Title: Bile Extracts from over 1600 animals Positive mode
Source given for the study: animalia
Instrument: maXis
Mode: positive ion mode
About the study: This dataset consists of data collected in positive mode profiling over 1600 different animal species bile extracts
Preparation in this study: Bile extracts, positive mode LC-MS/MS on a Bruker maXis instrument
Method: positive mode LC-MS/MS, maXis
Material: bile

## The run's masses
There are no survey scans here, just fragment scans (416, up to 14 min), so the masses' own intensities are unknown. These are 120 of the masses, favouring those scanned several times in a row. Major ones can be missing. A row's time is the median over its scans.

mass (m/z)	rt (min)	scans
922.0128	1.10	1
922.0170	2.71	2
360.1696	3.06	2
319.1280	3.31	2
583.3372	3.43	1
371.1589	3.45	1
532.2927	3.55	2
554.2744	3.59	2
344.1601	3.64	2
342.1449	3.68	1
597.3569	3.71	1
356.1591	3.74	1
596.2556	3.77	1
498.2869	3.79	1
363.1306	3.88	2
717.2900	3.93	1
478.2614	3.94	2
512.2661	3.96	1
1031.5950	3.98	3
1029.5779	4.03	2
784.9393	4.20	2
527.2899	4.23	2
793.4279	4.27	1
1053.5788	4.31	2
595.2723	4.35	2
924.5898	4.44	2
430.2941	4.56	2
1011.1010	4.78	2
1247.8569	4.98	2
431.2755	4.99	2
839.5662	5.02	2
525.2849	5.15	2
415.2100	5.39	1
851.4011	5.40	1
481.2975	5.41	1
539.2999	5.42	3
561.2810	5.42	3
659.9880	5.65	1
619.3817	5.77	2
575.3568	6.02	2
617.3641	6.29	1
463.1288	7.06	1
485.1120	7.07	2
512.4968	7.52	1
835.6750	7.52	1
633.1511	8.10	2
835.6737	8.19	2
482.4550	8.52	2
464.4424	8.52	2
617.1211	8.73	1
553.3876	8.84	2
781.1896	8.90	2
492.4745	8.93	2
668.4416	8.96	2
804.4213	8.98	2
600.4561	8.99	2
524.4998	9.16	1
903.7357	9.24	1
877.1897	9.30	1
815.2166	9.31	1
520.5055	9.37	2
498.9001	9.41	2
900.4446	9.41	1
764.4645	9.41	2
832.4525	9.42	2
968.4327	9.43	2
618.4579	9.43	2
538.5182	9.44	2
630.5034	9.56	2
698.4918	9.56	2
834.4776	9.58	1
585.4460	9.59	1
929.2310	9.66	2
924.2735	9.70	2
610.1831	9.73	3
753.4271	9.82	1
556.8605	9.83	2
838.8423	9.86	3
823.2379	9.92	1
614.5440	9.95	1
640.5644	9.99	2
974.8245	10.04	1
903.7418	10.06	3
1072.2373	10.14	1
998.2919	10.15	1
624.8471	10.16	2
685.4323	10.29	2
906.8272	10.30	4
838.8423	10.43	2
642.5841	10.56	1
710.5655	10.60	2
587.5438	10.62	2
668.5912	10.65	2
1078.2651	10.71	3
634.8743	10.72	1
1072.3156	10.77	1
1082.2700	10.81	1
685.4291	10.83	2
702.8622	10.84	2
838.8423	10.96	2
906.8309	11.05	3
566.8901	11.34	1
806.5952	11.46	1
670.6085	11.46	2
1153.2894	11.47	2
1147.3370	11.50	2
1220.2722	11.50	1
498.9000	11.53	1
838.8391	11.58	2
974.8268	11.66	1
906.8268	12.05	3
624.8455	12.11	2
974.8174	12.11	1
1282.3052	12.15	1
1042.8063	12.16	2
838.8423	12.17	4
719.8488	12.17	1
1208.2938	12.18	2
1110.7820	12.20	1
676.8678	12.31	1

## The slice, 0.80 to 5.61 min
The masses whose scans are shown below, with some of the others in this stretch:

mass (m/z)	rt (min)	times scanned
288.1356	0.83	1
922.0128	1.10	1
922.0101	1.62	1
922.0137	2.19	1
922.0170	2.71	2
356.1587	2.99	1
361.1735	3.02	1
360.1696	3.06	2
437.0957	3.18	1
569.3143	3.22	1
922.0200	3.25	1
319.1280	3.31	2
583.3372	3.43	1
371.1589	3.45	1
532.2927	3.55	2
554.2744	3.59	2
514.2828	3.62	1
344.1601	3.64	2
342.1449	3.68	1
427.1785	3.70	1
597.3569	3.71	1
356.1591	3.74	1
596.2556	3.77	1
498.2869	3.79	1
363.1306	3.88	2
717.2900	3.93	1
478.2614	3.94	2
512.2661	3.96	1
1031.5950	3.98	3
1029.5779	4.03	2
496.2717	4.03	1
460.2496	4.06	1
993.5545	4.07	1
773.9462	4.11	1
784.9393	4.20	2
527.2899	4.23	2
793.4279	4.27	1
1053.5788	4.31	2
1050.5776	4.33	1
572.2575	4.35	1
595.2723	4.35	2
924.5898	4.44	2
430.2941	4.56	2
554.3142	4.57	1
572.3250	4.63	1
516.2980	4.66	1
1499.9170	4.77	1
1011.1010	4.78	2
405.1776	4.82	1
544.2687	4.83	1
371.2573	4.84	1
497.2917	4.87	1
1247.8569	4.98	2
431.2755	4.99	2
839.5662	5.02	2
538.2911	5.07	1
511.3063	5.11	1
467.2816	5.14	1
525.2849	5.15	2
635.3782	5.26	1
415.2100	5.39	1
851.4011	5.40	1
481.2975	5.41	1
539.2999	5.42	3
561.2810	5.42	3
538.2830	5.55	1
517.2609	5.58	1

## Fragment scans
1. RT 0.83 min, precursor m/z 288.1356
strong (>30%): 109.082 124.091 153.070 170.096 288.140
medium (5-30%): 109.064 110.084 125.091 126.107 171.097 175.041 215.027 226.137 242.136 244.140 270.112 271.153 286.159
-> The ion is C15H18N3O3+. This scan alone may not settle the call. Some main peaks are unassigned, so the spectrum may be mixed.

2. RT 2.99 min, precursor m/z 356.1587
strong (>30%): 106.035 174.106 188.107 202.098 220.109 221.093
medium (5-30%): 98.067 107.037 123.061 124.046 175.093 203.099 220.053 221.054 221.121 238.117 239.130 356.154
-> Ion C19H22N3O4+, likely [M+H]+ of C19H21N3O4; structure open. This scan alone may not settle the call.
Peaks: m/z 188.107 C12H14NO+; m/z 202.098 C11H12N3O+; m/z 221.054 C10H9N2O4+; m/z 221.093 C11H13N2O3+; m/z 238.117 C11H16N3O3+

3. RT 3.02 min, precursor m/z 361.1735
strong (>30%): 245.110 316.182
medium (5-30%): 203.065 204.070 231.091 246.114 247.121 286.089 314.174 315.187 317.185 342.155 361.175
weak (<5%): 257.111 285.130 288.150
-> Tentative composition C19H25N2O5+. This scan alone may not settle the call. Some main peaks are unassigned, so the spectrum may be mixed.

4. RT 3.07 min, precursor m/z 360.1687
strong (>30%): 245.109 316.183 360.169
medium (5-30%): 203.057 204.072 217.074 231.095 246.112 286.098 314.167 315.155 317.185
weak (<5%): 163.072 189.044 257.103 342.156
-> [M+H]+ of C19H22FN3O3; best candidate, uncertain: Enrofloxacin, CCN1CCN(c2cc3c(cc2F)c(=O)c(C(=O)O)cn3C2CC2)CC1. Class: Quinolines and derivatives.
Ranked candidates for C19H22FN3O3 [M+H]+: Enrofloxacin, CCN1CCN(c2cc3c(cc2F)c(=O)c(C(=O)O)cn3C2CC2)CC1: 58%; Grepafloxacin, Cc1c(F)c(N2CCNC(C)C2)cc2c1c(=O)c(C(=O)O)cn2C1CC1: 22%; CCN1CCN(c2cc3c(c(C(=O)O)c2F)c(=O)ccn3C2CC2)CC1: 4%; none of these: 16%
Peaks: m/z 286.098 C15H13FN3O2+ loss of C4H10O; m/z 314.167 C18H21FN3O+ loss of CH2O2; m/z 316.183 C18H23FN3O+ loss of CO2; m/z 360.169 precursor

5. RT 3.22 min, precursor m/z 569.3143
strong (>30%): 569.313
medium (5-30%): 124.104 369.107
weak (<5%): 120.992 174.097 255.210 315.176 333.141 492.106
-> Tentative composition C24H50NaO13+. This ion alone may not settle the call.

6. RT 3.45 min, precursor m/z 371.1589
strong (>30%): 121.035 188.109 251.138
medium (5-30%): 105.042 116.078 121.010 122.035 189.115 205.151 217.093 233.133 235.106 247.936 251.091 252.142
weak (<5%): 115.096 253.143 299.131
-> Tentative composition C20H23N2O5+. This scan alone may not settle the call. Some main peaks are unassigned, so the spectrum may be mixed.

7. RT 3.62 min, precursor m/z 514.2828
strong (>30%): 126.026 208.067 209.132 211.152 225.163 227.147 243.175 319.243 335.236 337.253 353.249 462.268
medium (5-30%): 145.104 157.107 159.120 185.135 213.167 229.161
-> The ion is C26H44NO7S+. Class: Steroids and steroid derivatives.
Peaks: m/z 145.104 C8H17S+; m/z 159.120 C9H19S+; m/z 185.135 C11H21S+; m/z 209.132 C16H17+; m/z 211.152 C13H23S+; m/z 213.167 C13H25S+; m/z 225.163 C17H21+; m/z 227.147 C13H23OS+; m/z 229.161 C13H25OS+; m/z 335.236 C24H31O+

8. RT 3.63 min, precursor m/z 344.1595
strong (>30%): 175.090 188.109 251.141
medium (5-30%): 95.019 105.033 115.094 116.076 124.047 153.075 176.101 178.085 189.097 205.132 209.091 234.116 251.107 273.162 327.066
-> The ion is C18H22N3O4+. This scan alone may not settle the call. Some main peaks are unassigned, so the spectrum may be mixed.

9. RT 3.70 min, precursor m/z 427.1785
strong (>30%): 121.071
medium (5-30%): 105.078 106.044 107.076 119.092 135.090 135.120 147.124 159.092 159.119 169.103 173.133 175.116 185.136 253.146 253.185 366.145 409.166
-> Low-mass fragments fit 173.133 C13H17+, 147.124 C5H15N4O+.

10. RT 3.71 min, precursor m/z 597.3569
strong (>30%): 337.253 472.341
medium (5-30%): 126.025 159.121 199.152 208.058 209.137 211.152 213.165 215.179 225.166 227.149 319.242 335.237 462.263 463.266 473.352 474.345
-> Tentative composition C31H53N2O7S+.
Peaks: m/z 159.121 C9H19S+; m/z 199.152 C12H23S+; m/z 211.152 C13H23S+; m/z 213.165 C16H21+; m/z 215.179 C16H23+; m/z 225.166 C14H25S+

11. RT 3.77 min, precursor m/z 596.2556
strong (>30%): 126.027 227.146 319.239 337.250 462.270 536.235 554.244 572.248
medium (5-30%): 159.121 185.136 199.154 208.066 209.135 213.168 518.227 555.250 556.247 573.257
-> Tentative composition C26H46NO10S2+.
Ranked candidates for C26H45NO10S2 [M+H]+: 3-Sulfocholyltaurine, CC(CCC(=O)NCCS(=O)(=O)O)C1CCC2C3C(O)CC4CC(OS(=O)(=O)O)CCC4(C)C3CC(O)C12C: 34%; CC(CCC(=O)NCCS(=O)(=O)O)C1CCC2C3C(OS(=O)(=O)O)C(O)C4CC(O)CCC4(C)C3CCC12C: 4%; CC(CCC(=O)NCCS(=O)(=O)O)C1CCC2C3C(OS(=O)(=O)O)CC4CC(O)CCC4(C)C3CC(O)C12C: 4%; none of these: 58%
Peaks: m/z 159.121 C9H19S+; m/z 185.136 C11H21S+; m/z 209.135 C13H21S+; m/z 213.168 C13H25S+; m/z 227.146 C13H23OS+; m/z 319.239 C24H31+; m/z 337.250 C24H33O+; m/z 518.227 C24H40NO7S2+ loss of C2H6O3; m/z 536.235 C24H42NO8S2+ loss of C2H4O2; m/z 554.244 C24H44NO9S2+ loss of C2H2O

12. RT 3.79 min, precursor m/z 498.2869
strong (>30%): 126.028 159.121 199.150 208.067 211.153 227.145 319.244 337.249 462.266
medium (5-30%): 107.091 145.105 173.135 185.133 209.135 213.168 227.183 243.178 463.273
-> The ion is C26H44NO6S+. Class: Steroids and steroid derivatives.
Peaks: m/z 145.105 C8H17S+; m/z 159.121 C9H19S+; m/z 173.135 C10H21S+; m/z 185.133 C14H17+; m/z 199.150 C12H23S+; m/z 209.135 C13H21S+; m/z 211.153 C13H23S+; m/z 213.168 C13H25S+; m/z 227.183 C14H27S+; m/z 243.178 C14H27OS+; m/z 337.249 C24H33O+; m/z 462.266 C26H40NO4S+ loss of 2 H2O

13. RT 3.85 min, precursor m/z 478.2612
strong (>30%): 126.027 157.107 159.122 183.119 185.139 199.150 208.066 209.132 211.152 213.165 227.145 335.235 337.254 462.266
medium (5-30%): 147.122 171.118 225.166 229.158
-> Tentative composition C26H40NO5S+.
Peaks: m/z 171.118 C10H19S+; m/z 183.119 C11H19S+; m/z 209.132 C16H17+; m/z 211.152 C13H23S+; m/z 225.166 C14H25S+; m/z 227.145 C13H23OS+; m/z 229.158 C16H21O+; m/z 335.235 C24H31O+

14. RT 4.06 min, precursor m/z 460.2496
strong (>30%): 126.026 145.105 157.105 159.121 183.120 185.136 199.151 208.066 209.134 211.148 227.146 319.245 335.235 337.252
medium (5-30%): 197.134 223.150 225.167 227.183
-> The ion is C26H38NO4S+. May be an in-source fragment.
Peaks: m/z 145.105 C8H17S+; m/z 157.105 C9H17S+; m/z 159.121 C9H19S+; m/z 183.120 C11H19S+; m/z 185.136 C11H21S+; m/z 199.151 C12H23S+; m/z 209.134 C13H21S+; m/z 211.148 C16H19+; m/z 225.167 C14H25S+; m/z 227.146 C13H23OS+; m/z 227.183 C14H27S+; m/z 319.245 C21H35S+; m/z 335.235 C24H31O+; m/z 337.252 C24H33O+

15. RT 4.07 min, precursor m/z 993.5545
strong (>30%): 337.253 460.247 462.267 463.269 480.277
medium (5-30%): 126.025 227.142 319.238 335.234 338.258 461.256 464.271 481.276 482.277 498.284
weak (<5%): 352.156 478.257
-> Tentative composition C50H86N2NaO12S2+. This ion alone may not settle the call.

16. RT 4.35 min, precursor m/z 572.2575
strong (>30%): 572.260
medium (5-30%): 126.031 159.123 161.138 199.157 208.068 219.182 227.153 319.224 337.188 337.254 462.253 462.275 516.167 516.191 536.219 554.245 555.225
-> Tentative composition C29H38N3O9+. This ion alone may not settle the call.
Peaks: m/z 227.153 C15H19N2+; m/z 337.254 C24H33O+; m/z 554.245 C29H36N3O8+ loss of H2O; m/z 572.260 precursor

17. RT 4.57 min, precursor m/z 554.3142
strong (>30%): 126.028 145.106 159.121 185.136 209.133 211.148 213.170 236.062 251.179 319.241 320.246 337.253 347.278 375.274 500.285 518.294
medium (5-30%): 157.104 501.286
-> Level 3: related to the [M+H-H2O]+ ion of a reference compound, CC(CCC(O)C(C)C(=O)NCCS(=O)(=O)O)C1CCC2C3C(O)CC4CC(O)CCC4(C)C3CC(O)C12C, with -H2 (-2.0157 Da). Ion formula C29H48NO7S+. The formula is firmer than the structure.
Peaks: m/z 145.106 C8H17S+; m/z 157.104 C9H17S+; m/z 159.121 C9H19S+; m/z 185.136 C11H21S+; m/z 209.133 C16H17+; m/z 211.148 C16H19+; m/z 251.179 C19H23+; m/z 500.285 C29H42NO4S+ loss of 3 H2O; m/z 518.294 C29H44NO5S+ loss of 2 H2O

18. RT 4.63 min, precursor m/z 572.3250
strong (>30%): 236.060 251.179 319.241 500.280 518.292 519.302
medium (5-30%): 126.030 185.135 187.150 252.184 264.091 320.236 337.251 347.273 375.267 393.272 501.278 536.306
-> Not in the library, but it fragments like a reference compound (CC(CCC(O)C(C)C(=O)NCCS(=O)(=O)O)C1CCC2C3C(O)CC4CC(O)CCC4(C)C3CC(O)C12C) offset by -2.0157 = -H2. That gives C29H49NO8S ([M+H]+). Suggests two fewer hydrogens (one more ring or double bond). The formula is firmer than the structure.
Peaks: m/z 185.135 C11H21S+; m/z 187.150 C11H23S+; m/z 236.060 C8H14NO5S+; m/z 251.179 C19H23+; m/z 264.091 C10H18NO5S+; m/z 375.267 C27H35O+; m/z 500.280 C29H42NO4S+; m/z 518.292 C29H44NO5S+ loss of 3 H2O; m/z 536.306 C29H46NO6S+ loss of 2 H2O

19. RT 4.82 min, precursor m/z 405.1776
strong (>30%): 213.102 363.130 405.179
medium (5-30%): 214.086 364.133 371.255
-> Ion C22H26N2NaO4+, likely [M+Na]+ of C22H26N2O4; structure open. This ion alone may not settle the call.
Peaks: m/z 213.102 C13H13N2O+; m/z 214.086 C13H12NO2+; m/z 363.130 C19H20N2NaO4+ loss of C3H6; m/z 405.179 precursor

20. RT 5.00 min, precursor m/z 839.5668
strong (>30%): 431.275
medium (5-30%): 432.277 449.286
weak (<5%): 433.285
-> The ion is C48H80NaO10+. Class: Steroids and steroid derivatives.

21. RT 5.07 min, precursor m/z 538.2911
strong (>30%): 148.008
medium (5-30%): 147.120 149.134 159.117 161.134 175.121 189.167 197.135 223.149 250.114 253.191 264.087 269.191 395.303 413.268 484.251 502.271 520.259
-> Losses from the precursor: 2 H2O to 502.271. Low-mass fragments fit 159.117 C12H15+, 149.134 C11H17+.

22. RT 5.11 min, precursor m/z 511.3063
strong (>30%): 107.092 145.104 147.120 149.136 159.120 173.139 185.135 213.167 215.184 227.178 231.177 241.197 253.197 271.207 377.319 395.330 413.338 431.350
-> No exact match. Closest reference: a known compound, CC(CCCC(C)(O)COS(=O)(=O)O)C1CCC2C3C(O)CC4CC(O)CCC4(C)C3CC(O)C12C ([M+H-2H2O]+ 497.2931), shifted by +14.0157 (+CH2). Ion formula C28H47O6S+. Treat the relationship as a lead only.
Peaks: m/z 145.104 C8H17S+; m/z 147.120 C8H19S+; m/z 159.120 C9H19S+; m/z 185.135 C11H21S+; m/z 213.167 C13H25S+; m/z 215.184 C13H27S+; m/z 227.178 C17H23+; m/z 395.330 C25H47OS+; m/z 413.338 C28H45O2+ loss of H2O4S; m/z 431.350 C28H47O3+ loss of SO3

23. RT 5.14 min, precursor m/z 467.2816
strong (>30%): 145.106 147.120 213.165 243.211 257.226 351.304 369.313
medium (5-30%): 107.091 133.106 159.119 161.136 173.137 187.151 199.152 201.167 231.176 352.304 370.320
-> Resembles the [M+H-2H2O]+ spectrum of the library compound (CC(CCCC(C)(O)COS(=O)(=O)O)C1CCC2C3C(O)CC4CC(O)CCC4(C)C3CC(O)C12C, m/z 497.2931); the precursor differs by -CH2O. That gives C26H43O5S+. The scaffold is a hypothesis.
Peaks: m/z 133.106 C7H17S+; m/z 145.106 C8H17S+; m/z 147.120 C8H19S+; m/z 159.119 C9H19S+; m/z 161.136 C9H21S+; m/z 173.137 C10H21S+; m/z 187.151 C11H23S+; m/z 199.152 C12H23S+; m/z 201.167 C12H25S+; m/z 243.211 C18H27+; m/z 257.226 C19H29+; m/z 369.313 C26H41O+ loss of H2O4S

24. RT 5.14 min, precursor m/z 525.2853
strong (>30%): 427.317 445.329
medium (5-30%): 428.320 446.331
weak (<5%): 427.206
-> Ion C26H46NaO7S+, likely [M+Na]+ of C26H46O7S; structure open. Class: Steroids and steroid derivatives.
Peaks: m/z 427.317 C26H44NaO3+ loss of H2O4S; m/z 445.329 C26H46NaO4+ loss of SO3

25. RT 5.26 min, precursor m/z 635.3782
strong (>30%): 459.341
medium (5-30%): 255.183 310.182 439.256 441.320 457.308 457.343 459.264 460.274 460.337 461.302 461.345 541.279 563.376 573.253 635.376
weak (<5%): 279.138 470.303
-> Ion C33H56NaO10+, likely [M+Na]+ of C33H56O10; structure open. Class: Steroids and steroid derivatives. This scan alone may not settle the call.
Ranked candidates for C33H56O10 [M+Na]+: cholestane-3,7,12,25-tetrol-3-glucuronide, CC(CCCC(C)(C)O)C1CCC2C3C(O)CC4CC(OC5OC(C(=O)O)C(O)C(O)C5O)CCC4(C)C3CC(O)C12C: 14%; CC(C)CC(CC(C)C1CCC2C3C(O)CC4CC(O)CCC4(C)C3CC(O)C12C)OC1OC(C(=O)O)C(O)C(O)C1O: 3%; none of these: 83%
Peaks: m/z 439.256 C20H39O10+; m/z 459.341 C27H48NaO4+; m/z 461.302 C31H41O3+; m/z 635.376 precursor

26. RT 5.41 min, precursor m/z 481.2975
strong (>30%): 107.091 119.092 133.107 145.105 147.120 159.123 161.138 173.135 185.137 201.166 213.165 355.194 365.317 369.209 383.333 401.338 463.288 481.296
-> Ion C27H45O5S+, likely [M+H-2H2O]+ of C27H48O7S; structure open. Class: Steroids and steroid derivatives.
Ranked candidates for C27H48O7S [M+H-2H2O]+: CC(CCCC(C)C1CCC2C3C(O)CC4CC(O)CCC4(C)C3CC(O)C12C)COS(=O)(=O)O (in silico): 10%; none of these: 90%
Peaks: m/z 145.105 C8H17S+; m/z 147.120 C8H19S+; m/z 173.135 C10H21S+; m/z 185.137 C11H21S+; m/z 201.166 C12H25S+; m/z 355.194 C19H31O4S+; m/z 369.209 C20H33O4S+; m/z 383.333 C27H43O+ loss of H2O4S; m/z 401.338 C27H45O2+ loss of SO3; m/z 463.288 C27H43O4S+ loss of H2O; m/z 481.296 precursor

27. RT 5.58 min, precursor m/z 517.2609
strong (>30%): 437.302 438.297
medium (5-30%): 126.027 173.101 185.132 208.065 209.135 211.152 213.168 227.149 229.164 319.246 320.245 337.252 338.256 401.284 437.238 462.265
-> Tentative composition C21H37N6O9+. The call may need more than this one scan.

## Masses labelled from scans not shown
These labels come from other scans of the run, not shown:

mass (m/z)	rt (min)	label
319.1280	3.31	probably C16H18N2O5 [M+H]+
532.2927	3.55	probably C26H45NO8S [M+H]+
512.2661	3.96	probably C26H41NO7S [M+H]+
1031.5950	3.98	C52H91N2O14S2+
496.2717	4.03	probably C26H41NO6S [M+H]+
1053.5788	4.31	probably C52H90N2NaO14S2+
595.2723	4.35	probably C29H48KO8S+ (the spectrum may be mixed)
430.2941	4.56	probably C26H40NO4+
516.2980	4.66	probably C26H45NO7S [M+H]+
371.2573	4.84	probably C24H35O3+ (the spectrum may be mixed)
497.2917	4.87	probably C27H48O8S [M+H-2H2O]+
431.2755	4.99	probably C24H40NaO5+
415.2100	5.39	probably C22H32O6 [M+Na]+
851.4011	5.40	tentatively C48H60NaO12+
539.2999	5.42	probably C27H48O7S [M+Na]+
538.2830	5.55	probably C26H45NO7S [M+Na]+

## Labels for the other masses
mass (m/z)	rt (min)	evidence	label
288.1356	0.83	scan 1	probably C15H18N3O3+ (the spectrum may be mixed)
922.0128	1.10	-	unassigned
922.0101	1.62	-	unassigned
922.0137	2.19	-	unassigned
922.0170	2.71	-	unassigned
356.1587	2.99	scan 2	probably C19H21N3O4 [M+H]+
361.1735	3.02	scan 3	tentatively C19H25N2O5+ (the spectrum may be mixed)
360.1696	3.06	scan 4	tentatively Enrofloxacin, C19H22FN3O3 [M+H]+
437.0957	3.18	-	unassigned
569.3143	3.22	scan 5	tentatively C24H50NaO13+
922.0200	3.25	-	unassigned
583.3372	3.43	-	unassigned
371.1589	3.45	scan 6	tentatively C20H23N2O5+ (the spectrum may be mixed)
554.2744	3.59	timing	probably [M+Na]+ of the molecule that gives 532.2927 (C26H45NO8S)
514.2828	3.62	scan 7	C26H44NO7S+
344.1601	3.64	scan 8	probably C18H22N3O4+ (the spectrum may be mixed)
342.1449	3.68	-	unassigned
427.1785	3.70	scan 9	unassigned
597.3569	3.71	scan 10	tentatively C31H53N2O7S+
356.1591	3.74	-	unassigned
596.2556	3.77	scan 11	tentatively C26H46NO10S2+
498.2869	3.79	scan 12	C26H44NO6S+
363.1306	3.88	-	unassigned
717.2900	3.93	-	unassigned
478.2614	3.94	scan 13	tentatively C26H40NO5S+
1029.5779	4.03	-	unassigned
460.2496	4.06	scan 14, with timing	probably [M+H-2H2O]+ of the molecule that gives 496.2717 (C26H41NO6S)
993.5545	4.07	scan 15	tentatively C50H86N2NaO12S2+
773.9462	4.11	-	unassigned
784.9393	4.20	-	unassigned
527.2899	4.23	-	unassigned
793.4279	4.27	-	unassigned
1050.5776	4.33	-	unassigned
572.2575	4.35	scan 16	tentatively C29H38N3O9+
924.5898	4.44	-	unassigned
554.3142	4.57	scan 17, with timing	probably [M+H-H2O]+ of the molecule that gives 572.3250 (C29H49NO8S)
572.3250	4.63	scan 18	probably C29H49NO8S [M+H]+
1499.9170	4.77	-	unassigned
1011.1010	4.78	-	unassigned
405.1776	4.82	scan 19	probably C22H26N2O4 [M+Na]+
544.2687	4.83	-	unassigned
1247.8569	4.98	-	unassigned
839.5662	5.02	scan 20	C48H80NaO10+
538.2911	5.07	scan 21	unassigned
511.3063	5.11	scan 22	C28H47O6S+
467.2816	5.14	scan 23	C26H43O5S+
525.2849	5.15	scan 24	probably C26H46O7S [M+Na]+
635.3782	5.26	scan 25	probably C33H56O10 [M+Na]+
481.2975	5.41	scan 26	probably C27H48O7S [M+H-2H2O]+
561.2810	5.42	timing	probably [M+2Na-H]+ of the molecule that gives 539.2999 (C27H48O7S)
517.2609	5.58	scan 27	tentatively C21H37N6O9+

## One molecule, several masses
- At 3.55 min, 2 masses probably come from one molecule, C26H45NO8S: 532.2927 [M+H]+ and 554.2744 [M+Na]+.
- At 4.03 min, 2 masses probably come from one molecule, C26H41NO6S: 496.2717 [M+H]+ and 460.2496 [M+H-2H2O]+.
- At 4.63 min, 2 masses probably come from one molecule, C29H49NO8S: 572.3250 [M+H]+ and 554.3142 [M+H-H2O]+.
- At 5.42 min, 2 masses probably come from one molecule, C27H48O7S: 539.2999 [M+Na]+ and 561.2810 [M+2Na-H]+.